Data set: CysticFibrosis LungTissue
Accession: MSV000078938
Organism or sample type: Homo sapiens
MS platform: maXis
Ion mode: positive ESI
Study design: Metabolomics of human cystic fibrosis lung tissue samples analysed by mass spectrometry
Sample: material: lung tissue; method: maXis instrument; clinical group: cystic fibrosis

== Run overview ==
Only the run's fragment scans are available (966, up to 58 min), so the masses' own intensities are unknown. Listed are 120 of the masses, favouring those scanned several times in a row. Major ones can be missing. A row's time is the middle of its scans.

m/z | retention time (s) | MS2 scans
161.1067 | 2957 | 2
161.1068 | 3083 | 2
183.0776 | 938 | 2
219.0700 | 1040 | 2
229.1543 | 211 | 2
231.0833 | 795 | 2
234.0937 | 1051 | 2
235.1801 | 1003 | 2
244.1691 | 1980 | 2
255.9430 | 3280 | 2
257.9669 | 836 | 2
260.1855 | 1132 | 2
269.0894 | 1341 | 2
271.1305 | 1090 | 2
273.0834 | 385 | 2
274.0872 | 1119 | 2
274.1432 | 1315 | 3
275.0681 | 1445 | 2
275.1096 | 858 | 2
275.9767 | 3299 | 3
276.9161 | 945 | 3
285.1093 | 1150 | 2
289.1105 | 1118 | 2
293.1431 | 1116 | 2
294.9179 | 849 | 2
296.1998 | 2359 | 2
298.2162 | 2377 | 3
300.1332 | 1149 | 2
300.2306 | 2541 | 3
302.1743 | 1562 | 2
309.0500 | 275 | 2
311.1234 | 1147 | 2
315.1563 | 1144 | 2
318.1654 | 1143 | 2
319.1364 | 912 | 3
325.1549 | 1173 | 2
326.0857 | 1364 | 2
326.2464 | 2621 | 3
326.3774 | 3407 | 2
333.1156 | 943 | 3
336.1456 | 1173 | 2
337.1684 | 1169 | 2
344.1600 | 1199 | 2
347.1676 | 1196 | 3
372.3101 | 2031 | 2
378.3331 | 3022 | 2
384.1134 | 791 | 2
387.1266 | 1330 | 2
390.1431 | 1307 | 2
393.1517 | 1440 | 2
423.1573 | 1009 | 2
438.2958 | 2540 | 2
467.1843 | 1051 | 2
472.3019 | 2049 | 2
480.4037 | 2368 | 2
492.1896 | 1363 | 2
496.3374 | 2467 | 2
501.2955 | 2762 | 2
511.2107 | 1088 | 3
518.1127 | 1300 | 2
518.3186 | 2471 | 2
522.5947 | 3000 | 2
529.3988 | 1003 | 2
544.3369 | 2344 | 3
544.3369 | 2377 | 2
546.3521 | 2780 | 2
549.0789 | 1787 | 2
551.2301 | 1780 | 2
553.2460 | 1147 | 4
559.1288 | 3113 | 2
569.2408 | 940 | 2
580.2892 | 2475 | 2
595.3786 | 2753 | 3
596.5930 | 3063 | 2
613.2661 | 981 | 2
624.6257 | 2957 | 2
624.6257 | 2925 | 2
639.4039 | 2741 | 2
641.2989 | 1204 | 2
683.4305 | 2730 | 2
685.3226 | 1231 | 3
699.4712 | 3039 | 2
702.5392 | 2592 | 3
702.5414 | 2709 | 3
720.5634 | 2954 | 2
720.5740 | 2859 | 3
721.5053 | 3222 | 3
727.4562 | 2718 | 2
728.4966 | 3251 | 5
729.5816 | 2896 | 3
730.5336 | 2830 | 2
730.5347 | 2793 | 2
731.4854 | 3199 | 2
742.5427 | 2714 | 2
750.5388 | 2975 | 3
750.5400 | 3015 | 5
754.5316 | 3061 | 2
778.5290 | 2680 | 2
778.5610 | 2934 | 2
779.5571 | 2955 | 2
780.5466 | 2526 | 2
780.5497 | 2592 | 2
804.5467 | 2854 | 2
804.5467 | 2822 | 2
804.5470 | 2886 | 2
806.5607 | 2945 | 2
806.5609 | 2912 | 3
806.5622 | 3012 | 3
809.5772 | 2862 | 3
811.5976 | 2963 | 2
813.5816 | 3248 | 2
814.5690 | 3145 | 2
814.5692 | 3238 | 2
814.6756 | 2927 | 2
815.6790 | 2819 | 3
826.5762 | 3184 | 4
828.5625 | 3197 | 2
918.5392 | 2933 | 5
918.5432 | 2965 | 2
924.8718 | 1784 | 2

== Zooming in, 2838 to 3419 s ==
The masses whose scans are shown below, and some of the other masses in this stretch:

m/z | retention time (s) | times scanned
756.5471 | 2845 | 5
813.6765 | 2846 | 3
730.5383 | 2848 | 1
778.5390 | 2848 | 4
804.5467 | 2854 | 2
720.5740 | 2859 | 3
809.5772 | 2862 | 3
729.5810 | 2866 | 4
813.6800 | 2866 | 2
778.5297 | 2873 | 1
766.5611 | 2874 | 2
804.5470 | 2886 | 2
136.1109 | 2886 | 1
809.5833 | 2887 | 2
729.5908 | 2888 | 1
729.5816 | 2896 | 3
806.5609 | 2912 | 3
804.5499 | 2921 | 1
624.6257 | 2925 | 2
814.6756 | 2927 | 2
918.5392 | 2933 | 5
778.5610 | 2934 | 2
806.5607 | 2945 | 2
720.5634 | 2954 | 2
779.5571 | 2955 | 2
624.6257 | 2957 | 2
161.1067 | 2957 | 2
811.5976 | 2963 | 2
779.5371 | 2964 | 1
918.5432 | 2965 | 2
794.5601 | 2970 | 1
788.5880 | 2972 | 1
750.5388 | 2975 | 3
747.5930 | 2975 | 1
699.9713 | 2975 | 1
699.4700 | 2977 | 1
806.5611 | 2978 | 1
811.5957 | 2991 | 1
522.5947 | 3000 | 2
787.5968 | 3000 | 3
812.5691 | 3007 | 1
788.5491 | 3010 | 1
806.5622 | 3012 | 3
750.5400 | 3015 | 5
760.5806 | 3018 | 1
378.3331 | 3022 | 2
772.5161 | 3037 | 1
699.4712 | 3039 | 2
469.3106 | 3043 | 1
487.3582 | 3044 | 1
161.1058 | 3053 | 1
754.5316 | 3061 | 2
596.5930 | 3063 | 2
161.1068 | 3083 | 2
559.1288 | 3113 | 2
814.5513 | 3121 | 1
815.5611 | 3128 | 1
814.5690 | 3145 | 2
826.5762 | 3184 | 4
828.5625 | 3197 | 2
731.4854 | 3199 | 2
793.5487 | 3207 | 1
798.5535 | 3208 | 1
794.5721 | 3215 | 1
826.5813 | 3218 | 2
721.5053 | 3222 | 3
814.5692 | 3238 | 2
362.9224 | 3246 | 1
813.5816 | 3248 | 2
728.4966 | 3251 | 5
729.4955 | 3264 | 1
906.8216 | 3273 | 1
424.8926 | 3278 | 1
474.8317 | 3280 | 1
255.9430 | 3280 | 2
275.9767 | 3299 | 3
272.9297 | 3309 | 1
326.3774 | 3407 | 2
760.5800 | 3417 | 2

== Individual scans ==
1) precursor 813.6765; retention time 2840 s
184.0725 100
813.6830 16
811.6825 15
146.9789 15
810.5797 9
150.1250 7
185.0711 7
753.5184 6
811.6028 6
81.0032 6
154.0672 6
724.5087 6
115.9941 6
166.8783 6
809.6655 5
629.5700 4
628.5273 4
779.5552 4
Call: Best ion formula, uncertain: C47H94N2O6P+.
Fragment ions:
  154.0672 C11H8N+
  813.6830 C47H94N2O6P+ precursor

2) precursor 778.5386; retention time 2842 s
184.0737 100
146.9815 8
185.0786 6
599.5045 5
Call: C44H77NO8P+; most likely C44H76NO8P as [M+H]+. No structure assigned.
Fragment ions:
  599.5045 C39H67O4+ (loss of C5H10NO4P)

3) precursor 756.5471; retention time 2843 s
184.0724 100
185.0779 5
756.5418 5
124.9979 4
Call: C42H79NO8P+; most likely C42H78NO8P as [M+H]+. No structure assigned. Likely class: Glycerophospholipids. This scan alone may not settle the call.

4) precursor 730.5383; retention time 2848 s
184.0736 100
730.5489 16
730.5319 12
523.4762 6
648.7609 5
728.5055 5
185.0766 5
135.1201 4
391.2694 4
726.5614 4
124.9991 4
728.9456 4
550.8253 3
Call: C40H77NO8P+; most likely C40H76NO8P as [M+H]+. No structure assigned. Likely class: Glycerophospholipids.
Fragment ions:
  523.4762 C33H63O4+
  730.5319 C40H77NO8P+ precursor

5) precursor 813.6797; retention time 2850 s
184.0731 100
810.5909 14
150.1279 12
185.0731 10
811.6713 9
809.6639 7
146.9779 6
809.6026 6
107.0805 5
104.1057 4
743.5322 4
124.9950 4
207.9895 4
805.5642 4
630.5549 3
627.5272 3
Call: C47H94N2O6P+; most likely C47H93N2O6P as [M+H]+. No structure assigned.
Fragment ions:
  104.1057 C5H14NO+
  107.0805 C3H11N2O2+
  150.1279 C10H16N+

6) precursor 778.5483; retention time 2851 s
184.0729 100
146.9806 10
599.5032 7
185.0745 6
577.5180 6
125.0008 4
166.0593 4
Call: C44H77NO8P+; most likely C44H76NO8P as [M+H]+. No structure assigned. Likely class: Glycerophospholipids.
Fragment ions:
  599.5032 C39H67O4+ (loss of C5H10NO4P)

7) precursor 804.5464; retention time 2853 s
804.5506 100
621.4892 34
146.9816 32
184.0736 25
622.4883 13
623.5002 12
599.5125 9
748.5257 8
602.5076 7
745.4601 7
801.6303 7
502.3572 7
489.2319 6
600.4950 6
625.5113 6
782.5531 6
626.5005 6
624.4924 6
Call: Tentatively the lipid PC 38:7 (C46H78NO8P, [M+H]+). This scan alone may not settle the call.
Fragment ions:
  748.5257 C43H75NO7P+ (loss of C3H4O)
  804.5506 C46H79NO8P+ precursor

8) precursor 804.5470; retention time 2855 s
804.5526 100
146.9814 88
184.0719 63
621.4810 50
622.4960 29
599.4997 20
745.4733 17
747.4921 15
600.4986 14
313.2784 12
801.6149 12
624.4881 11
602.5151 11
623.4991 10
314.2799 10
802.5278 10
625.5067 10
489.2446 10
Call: Tentatively the lipid PC 36:4 (C44H80NO8P, [M+Na]+).
Fragment ions:
  146.9814 C2H5NaO4P+
  314.2799 C20H37NNa+
  745.4733 C41H71NaO8P+ (loss of C3H9N)
  747.4921 C41H73NaO8P+ (loss of C3H7N)
  804.5526 C44H80NNaO8P+ precursor

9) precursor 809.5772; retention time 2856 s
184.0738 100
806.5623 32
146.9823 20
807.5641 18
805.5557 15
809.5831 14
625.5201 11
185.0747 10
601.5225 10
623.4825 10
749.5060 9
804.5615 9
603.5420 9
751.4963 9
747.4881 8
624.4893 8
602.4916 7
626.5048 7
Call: Best ion formula, uncertain: C45H82N2O8P+.
Fragment ions:
  602.4916 C34H69NO5P+
  749.5060 C43H74O8P+ (loss of C2H8N2)
  751.4963 C41H72N2O8P+ (loss of C4H10)
  809.5831 C45H82N2O8P+ precursor

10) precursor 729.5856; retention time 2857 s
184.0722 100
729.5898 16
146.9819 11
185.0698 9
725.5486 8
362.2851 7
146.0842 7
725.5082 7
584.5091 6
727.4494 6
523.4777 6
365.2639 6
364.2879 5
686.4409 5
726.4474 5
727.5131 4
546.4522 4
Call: [M+H]+ of SM 36:2;O2, C41H81N2O6P.

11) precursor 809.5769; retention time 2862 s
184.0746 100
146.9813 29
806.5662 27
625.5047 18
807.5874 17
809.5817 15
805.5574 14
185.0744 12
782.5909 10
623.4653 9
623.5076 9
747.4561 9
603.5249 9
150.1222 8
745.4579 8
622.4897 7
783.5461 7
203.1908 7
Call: Best ion formula, uncertain: C45H82N2O8P+.

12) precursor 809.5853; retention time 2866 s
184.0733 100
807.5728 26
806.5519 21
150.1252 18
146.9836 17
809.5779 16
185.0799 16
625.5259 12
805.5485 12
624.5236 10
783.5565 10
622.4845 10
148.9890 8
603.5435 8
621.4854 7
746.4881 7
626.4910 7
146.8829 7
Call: Best ion formula, uncertain: C45H82N2O8P+.
Fragment ions:
  146.9836 C4H4O4P+
  185.0799 C9H13O4+
  622.4845 C33H69NO7P+ (loss of C12H13NO)
  783.5565 C43H80N2O8P+ (loss of C2H2)

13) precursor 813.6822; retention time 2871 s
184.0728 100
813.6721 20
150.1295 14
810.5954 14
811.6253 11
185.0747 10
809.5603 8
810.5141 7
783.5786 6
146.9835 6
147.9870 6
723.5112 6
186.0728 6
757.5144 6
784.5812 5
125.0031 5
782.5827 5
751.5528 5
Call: Probably SM 42:2;O2, C47H93N2O6P, as [M+H]+.
Fragment ions:
  146.9835 C4H4O4P+
  150.1295 C10H16N+

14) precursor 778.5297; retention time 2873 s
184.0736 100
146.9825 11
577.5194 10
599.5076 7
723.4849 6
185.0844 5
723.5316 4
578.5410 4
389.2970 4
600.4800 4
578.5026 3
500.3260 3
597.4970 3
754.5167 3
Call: Best ion formula, uncertain: C44H77NO8P+.
Fragment ions:
  146.9825 C4H4O4P+
  577.5194 C37H69O4+
  599.5076 C39H67O4+ (loss of C5H10NO4P)
  723.5316 C42H76O7P+ (loss of C2HNO)

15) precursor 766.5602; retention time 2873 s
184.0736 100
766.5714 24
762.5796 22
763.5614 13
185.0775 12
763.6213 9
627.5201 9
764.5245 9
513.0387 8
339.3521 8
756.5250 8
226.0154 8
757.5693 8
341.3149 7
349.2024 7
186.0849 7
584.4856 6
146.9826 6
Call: C40H81NO10P+; most likely C40H80NO10P as [M+H]+. No structure assigned. This scan alone may not settle the call.
Fragment ions:
  146.9826 C4H4O4P+
  349.2024 C20H29O5+
  627.5201 C37H71O7+ (loss of C3H10NO3P)

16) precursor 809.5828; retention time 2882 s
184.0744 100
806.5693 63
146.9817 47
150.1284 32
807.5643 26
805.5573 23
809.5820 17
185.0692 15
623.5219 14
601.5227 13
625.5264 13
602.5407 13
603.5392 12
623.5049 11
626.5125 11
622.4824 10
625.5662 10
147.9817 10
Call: Best ion formula, uncertain: C45H82N2O8P+.
Fragment ions:
  150.1284 C10H16N+
  622.4824 C33H69NO7P+ (loss of C12H13NO)
  809.5820 C45H82N2O8P+ precursor

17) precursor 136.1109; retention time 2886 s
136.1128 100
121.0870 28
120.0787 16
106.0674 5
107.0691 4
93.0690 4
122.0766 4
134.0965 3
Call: The ion is C9H14N+.

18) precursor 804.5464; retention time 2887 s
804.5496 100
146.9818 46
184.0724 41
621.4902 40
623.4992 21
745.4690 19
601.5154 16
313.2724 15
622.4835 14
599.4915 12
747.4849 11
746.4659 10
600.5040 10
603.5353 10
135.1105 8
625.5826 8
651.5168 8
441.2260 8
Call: Best ion formula, uncertain: C46H79NO8P+. Likely class: Glycerophospholipids.
Fragment ions:
  313.2724 C19H37O3+
  603.5353 C39H71O4+
  804.5496 C46H79NO8P+ precursor

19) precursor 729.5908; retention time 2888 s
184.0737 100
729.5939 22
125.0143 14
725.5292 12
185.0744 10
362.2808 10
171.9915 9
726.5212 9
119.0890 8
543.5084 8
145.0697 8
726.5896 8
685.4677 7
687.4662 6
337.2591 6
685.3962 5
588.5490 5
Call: Probably SM 36:2;O2, C41H81N2O6P, as [M+H]+.
Fragment ions:
  588.5490 C35H75NO3P+ (loss of C6H7NO3)
  729.5939 C41H82N2O6P+ precursor

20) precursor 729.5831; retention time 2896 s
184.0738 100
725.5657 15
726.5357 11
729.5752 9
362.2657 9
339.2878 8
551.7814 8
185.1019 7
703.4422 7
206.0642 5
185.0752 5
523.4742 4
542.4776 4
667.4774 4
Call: Tentatively the lipid SM 36:2;O2 (C41H81N2O6P, [M+H]+).
Fragment ions:
  339.2878 C21H39O3+

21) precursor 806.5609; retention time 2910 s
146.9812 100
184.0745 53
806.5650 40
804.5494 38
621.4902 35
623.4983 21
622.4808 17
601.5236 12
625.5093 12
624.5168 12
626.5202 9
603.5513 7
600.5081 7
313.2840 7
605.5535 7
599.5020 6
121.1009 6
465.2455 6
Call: Best ion formula, uncertain: C46H81NO8P+. This scan alone may not settle the call.
Fragment ions:
  121.1009 C9H13+
  600.5081 C35H71NO4P+
  601.5236 C39H69O4+
  605.5535 C39H73O4+
  806.5650 C46H81NO8P+ precursor

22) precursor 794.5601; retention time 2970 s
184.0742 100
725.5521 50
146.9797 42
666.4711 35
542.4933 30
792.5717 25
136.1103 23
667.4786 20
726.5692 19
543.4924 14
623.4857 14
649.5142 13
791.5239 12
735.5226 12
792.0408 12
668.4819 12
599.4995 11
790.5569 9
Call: Best ion formula, uncertain: C45H81NO8P+. Another ion of the same compound would help confirm this.
Fragment ions:
  542.4933 C36H64NO2+
  543.4924 C33H68O3P+
  667.4786 C42H68O4P+
  725.5521 C42H78O7P+ (loss of C3H3NO)

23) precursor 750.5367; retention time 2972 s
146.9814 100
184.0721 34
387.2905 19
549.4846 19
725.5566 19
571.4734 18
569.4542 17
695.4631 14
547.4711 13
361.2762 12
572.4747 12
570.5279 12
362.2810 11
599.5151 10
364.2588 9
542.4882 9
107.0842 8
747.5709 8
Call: Best ion formula, uncertain: C43H77NO7P+. This scan alone may not settle the call.
Fragment ions:
  107.0842 C8H11+
  361.2762 C23H37O3+
  364.2588 C18H39NO4P+
  387.2905 C25H39O3+
  570.5279 C38H68NO2+ (loss of C5H9O5P)
  571.4734 C37H63O4+ (loss of C6H14NO3P)
  599.5151 C36H72O4P+ (loss of C7H5NO3)

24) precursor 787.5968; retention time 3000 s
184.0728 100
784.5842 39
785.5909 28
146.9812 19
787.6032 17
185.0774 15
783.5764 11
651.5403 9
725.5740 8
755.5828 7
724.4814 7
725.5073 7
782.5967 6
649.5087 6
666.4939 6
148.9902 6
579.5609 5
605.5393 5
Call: Best ion formula, uncertain: C43H84N2O8P+.

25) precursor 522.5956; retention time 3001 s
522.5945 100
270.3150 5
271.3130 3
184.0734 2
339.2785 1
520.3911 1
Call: Best ion formula, uncertain: C36H76N+.

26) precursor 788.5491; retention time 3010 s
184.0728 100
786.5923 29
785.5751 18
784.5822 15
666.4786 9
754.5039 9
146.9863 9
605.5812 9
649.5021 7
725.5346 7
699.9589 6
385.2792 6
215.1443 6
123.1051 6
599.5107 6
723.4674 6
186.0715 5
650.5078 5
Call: Tentatively the lipid PC 34:3;O2 (C42H78NO10P, [M+H]+).
Fragment ions:
  215.1443 C15H19O+
  650.5078 C35H73NO7P+ (loss of C7H6O3)
  754.5039 C41H73NO9P+

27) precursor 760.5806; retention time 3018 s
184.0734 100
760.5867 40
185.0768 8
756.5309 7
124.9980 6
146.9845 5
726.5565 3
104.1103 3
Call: C42H83NO8P+; most likely C42H82NO8P as [M+H]+. No structure assigned. Likely class: Glycerophospholipids.
Fragment ions:
  146.9845 C4H4O4P+
  760.5867 C42H83NO8P+ precursor

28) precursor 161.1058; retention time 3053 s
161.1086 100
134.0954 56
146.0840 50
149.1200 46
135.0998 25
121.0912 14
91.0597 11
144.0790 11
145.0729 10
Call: C10H13N2+; most likely C10H12N2 as [M+H]+. No structure assigned.

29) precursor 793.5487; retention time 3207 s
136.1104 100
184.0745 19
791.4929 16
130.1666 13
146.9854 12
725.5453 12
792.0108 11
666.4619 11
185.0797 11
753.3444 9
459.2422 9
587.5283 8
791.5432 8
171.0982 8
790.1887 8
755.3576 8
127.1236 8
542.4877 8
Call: Best ion formula, uncertain: C44H78N2O8P+.
Fragment ions:
  127.1236 C7H15N2+
  136.1104 C9H14N+
  146.9854 C4H4O4P+
  185.0797 C9H13O4+
  666.4619 C41H65NO4P+

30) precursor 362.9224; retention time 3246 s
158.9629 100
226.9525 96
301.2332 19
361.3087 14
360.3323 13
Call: Likely inorganic or metal-containing ion. This scan alone may not settle the call.

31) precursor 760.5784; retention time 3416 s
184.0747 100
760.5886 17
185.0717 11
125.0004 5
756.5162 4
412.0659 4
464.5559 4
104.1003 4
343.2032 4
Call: Probably PC 34:1, C42H82NO8P, as [M+H]+. This scan alone may not settle the call.
Fragment ions:
  125.0004 C2H6O4P+
  760.5886 C42H83NO8P+ precursor

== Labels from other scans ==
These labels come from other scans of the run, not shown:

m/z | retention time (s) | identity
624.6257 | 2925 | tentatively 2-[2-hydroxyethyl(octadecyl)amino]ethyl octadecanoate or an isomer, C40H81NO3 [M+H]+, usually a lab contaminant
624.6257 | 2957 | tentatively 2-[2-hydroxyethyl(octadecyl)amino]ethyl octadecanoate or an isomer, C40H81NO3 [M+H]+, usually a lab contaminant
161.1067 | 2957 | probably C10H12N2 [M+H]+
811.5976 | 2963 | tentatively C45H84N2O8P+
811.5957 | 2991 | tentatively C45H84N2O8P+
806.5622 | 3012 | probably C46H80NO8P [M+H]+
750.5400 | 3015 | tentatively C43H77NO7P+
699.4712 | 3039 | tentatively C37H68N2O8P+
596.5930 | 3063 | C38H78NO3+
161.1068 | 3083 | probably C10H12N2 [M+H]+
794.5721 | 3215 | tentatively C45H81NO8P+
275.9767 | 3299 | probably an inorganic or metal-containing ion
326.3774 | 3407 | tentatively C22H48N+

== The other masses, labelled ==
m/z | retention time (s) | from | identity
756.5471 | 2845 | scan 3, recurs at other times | probably C42H78NO8P [M+H]+ (perhaps background, or a peak's tail)
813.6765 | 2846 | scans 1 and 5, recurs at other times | probably C47H93N2O6P [M+H]+ (perhaps background, or a peak's tail)
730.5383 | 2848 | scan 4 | probably C40H76NO8P [M+H]+
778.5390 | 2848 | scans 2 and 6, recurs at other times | probably C44H76NO8P [M+H]+ (perhaps background, or a peak's tail)
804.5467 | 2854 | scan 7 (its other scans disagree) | tentatively PC 38:7, C46H78NO8P [M+H]+
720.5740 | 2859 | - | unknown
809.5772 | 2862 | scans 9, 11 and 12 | tentatively C45H82N2O8P+
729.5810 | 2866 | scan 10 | SM 36:2;O2, C41H81N2O6P [M+H]+
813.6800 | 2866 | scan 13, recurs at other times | likely SM 42:2;O2, C47H93N2O6P [M+H]+ (perhaps background, or a peak's tail)
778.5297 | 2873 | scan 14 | tentatively C44H77NO8P+
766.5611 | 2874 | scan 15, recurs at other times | probably C40H80NO10P [M+H]+ (perhaps background, or a peak's tail)
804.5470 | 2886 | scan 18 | tentatively C46H79NO8P+
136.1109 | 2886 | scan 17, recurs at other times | probably C9H14N+ (perhaps background, or a peak's tail)
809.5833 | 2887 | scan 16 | tentatively C45H82N2O8P+
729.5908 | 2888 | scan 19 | likely SM 36:2;O2, C41H81N2O6P [M+H]+
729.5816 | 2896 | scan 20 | tentatively SM 36:2;O2, C41H81N2O6P [M+H]+
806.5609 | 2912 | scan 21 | tentatively C46H81NO8P+
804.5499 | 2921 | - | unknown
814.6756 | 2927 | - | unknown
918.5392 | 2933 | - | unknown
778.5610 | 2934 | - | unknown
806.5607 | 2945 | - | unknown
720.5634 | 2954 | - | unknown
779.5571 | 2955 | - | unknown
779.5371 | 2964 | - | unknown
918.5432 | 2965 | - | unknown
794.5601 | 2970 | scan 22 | tentatively C45H81NO8P+
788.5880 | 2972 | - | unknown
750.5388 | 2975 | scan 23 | tentatively C43H77NO7P+
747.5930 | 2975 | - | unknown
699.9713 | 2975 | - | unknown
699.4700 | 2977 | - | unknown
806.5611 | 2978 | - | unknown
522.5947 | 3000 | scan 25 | tentatively C36H76N+
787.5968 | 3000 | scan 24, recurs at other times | tentatively C43H84N2O8P+ (perhaps background, or a peak's tail)
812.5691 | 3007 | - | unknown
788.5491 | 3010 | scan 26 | tentatively PC 34:3;O2, C42H78NO10P [M+H]+
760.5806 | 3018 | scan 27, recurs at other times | probably C42H82NO8P [M+H]+ (perhaps background, or a peak's tail)
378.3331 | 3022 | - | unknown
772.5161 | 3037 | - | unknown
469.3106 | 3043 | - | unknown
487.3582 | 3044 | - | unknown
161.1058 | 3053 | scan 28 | probably C10H12N2 [M+H]+
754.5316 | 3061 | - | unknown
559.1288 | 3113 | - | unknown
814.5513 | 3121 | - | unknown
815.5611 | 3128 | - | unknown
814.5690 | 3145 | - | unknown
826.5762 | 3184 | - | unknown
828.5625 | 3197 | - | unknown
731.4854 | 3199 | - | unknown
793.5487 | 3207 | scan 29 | tentatively C44H78N2O8P+
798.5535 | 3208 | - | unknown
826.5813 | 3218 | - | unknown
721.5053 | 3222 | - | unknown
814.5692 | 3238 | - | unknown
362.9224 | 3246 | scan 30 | probably an inorganic or metal-containing ion
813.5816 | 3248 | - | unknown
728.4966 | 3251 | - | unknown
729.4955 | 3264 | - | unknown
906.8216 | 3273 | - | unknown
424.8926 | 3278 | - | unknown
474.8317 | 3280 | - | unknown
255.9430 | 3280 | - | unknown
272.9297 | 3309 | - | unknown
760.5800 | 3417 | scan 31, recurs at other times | likely PC 34:1, C42H82NO8P [M+H]+ (perhaps background, or a peak's tail)